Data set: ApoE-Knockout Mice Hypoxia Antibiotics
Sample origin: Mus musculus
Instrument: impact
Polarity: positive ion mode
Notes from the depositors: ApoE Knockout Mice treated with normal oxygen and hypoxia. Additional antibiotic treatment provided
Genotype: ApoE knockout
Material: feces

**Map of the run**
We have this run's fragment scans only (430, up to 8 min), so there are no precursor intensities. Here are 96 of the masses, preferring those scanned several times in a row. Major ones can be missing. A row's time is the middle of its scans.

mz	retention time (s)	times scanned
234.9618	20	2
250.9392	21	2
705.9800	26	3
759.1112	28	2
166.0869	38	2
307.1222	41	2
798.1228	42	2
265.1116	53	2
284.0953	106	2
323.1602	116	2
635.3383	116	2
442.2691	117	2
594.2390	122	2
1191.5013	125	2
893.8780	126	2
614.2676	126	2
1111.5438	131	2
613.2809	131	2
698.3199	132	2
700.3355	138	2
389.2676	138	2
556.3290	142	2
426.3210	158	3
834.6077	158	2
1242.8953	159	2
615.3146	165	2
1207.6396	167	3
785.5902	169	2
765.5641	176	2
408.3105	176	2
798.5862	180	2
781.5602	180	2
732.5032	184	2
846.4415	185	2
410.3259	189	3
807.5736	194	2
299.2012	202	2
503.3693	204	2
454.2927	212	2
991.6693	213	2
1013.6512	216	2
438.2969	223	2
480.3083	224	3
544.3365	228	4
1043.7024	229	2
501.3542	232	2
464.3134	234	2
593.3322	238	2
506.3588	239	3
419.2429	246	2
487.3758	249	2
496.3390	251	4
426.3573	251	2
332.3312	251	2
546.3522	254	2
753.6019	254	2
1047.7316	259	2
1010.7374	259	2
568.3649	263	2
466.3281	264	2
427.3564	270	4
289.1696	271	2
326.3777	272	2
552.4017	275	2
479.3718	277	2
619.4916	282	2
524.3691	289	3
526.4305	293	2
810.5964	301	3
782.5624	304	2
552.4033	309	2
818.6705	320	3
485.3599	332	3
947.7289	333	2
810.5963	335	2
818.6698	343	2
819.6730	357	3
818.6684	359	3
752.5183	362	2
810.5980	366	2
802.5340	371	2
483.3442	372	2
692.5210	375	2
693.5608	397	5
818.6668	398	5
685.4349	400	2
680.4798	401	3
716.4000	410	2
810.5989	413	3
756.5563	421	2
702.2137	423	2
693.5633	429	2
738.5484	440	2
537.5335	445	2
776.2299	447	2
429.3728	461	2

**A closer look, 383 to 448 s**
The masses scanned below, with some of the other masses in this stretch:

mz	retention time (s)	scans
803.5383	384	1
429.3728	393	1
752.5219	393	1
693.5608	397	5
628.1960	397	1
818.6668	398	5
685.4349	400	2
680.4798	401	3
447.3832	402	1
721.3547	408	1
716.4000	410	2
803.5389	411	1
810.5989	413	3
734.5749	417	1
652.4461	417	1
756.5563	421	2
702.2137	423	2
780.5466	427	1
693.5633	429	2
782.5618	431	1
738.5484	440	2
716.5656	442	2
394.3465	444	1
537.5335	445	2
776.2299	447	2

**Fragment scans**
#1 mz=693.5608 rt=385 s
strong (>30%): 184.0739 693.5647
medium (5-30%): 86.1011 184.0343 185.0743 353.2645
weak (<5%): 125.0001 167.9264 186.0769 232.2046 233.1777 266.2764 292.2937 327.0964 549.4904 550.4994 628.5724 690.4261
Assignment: Likely the lipid PC O-30:0 (C38H78NO7P, [M+H]+). What was isolated is the M+1 isotope of that ion.

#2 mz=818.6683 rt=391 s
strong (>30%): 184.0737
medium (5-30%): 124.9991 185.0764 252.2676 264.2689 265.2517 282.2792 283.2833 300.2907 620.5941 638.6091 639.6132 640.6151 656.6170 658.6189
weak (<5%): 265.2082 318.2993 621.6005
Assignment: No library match. No formula scored well. Neutral losses: C6H10O5 to 656.6170, C6H12O6 to 638.6091.

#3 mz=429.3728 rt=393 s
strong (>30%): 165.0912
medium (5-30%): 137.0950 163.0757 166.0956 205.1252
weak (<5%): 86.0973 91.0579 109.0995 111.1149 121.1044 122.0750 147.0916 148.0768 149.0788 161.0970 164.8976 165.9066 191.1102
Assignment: Composition C29H49O2+; not identified further. A better scan would help confirm this.
Fragment ions: 137.0950: C9H13O+; 163.0757: C10H11O2+; 165.0912: C10H13O2+

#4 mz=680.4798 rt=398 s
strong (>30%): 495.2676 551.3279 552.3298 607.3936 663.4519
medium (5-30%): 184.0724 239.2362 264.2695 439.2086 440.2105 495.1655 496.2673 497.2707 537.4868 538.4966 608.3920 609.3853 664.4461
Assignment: Ion formula probably C42H67NO4P+.
Fragment ions: 184.0724: C5H15NO4P+; 239.2362: C16H31O+; 264.2695: C18H34N+; 495.2676: C30H40O4P+; 538.4966: C37H64NO+; 551.3279: C34H48O4P+; 607.3936: C38H56O4P+ loss of C4H11N; 608.3920: C37H55NO4P+ loss of C5H12; 663.4519: C42H64O4P+ loss of NH3; 664.4461: C41H63NO4P+ loss of CH4

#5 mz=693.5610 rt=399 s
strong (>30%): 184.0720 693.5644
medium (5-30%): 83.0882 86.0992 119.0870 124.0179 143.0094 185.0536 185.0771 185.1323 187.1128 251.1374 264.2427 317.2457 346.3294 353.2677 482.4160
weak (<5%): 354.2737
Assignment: A weak lead: PC O-30:0, C38H78NO7P, [M+H]+. What was isolated is the M+1 isotope of that ion.

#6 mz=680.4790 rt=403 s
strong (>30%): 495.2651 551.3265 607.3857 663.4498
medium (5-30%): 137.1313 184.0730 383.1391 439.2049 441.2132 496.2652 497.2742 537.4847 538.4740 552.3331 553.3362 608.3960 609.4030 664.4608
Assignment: Ion formula probably C42H67NO4P+. Class: Organic phosphoric acids and derivatives.
Fragment ions: 137.1313: C10H17+; 184.0730: C5H15NO4P+; 383.1391: C22H24O4P+; 439.2049: C26H32O4P+; 495.2651: C30H40O4P+; 496.2652: C29H39NO4P+; 551.3265: C34H48O4P+; 609.4030: C38H58O4P+ loss of C4H9N; 663.4498: C42H64O4P+ loss of NH3

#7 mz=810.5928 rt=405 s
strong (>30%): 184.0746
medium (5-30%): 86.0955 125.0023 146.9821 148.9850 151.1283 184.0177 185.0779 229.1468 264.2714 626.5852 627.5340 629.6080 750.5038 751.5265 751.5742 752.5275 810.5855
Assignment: Likely the lipid PC 38:4 (C46H84NO8P, [M+H]+). A better scan would help confirm this.
Fragment ions: 86.0955: C5H12N+; 626.5852: C42H76NO2+; 627.5340: C41H71O4+; 629.6080: C39H81O5+; 751.5265: C43H76O8P+ loss of C3H9N; 752.5275: C42H75NO8P+ loss of C4H10

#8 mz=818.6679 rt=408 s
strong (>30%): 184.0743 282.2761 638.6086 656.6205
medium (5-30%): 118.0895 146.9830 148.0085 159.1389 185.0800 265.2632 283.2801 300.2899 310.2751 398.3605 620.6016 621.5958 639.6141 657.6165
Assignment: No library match. No formula scored well. Neutral losses: C6H10O5 to 656.6205, C6H12O6 to 638.6086. Fragments with one fitting formula: 159.1389 C9H19O2+.

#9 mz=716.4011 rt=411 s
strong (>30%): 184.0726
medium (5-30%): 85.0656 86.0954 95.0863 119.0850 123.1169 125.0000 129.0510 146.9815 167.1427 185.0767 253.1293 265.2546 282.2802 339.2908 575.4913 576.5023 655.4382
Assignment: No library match. No formula scored well. Fragments with one fitting formula: 123.1169 C9H15+, 95.0863 C7H11+, 86.0954 C5H12N+, 85.0656 C5H9O+.

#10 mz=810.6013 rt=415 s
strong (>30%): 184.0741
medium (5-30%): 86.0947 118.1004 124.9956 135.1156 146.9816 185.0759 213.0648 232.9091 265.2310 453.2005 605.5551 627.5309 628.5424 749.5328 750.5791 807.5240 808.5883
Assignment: Likely the lipid PC 38:4 (C46H84NO8P, [M+H]+).
Fragment ions: 135.1156: C10H15+; 184.0741: C5H15NO4P+; 750.5791: C44H81NO6P+ loss of C2H4O2

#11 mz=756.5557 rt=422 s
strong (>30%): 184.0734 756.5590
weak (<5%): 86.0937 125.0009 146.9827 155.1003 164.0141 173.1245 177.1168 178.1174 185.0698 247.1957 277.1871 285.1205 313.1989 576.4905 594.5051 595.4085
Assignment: Ion C42H79NO8P+, likely [M+H]+ of C42H78NO8P; structure open.
Fragment ions: 184.0734: C5H15NO4P+; 594.5051: C36H69NO3P+; 756.5590: C42H79NO8P+ precursor

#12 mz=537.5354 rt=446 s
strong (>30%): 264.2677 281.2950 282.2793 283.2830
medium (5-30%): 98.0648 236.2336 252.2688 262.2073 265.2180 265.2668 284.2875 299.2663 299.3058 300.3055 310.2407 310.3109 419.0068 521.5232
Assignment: Tentatively N-[2-(hexadecanoylamino)ethyl]hexadecanamide, CCCCCCCCCCCCCCCC(=O)NCCNC(=O)CCCCCCCCCCCCCCC or a related isomer (C34H68N2O2, [M+H]+). A better scan would help confirm this.
Fragment ions: 252.2688: C17H34N+; 264.2677: C18H34N+; 265.2180: C17H29O2+; 281.2950: C18H37N2+; 282.2793: C18H36NO+; 299.3058: C18H39N2O+; 310.3109: C20H40NO+

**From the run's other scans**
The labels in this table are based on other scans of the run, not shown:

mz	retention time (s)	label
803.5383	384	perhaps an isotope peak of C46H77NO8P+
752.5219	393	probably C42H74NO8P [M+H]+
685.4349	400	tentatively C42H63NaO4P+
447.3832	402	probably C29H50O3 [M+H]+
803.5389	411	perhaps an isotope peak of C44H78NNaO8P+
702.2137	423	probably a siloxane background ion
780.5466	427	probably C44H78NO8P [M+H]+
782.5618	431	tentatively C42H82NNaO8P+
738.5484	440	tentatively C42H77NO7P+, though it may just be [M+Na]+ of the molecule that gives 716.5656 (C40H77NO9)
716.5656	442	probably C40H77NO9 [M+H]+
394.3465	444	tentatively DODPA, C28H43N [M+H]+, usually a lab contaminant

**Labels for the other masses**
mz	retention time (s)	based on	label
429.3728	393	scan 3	probably C29H49O2+
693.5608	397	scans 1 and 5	perhaps an isotope peak of C38H79NO7P+
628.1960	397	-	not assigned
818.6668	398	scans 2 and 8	not assigned
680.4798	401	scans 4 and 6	tentatively C42H67NO4P+
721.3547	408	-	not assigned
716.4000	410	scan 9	not assigned
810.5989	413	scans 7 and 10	likely PC 38:4, C46H84NO8P [M+H]+
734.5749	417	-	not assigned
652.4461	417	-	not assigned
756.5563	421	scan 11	probably C42H78NO8P [M+H]+
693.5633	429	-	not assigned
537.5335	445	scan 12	tentatively N-[2-(hexadecanoylamino)ethyl]hexadecanamide or an isomer, C34H68N2O2 [M+H]+, usually a lab contaminant
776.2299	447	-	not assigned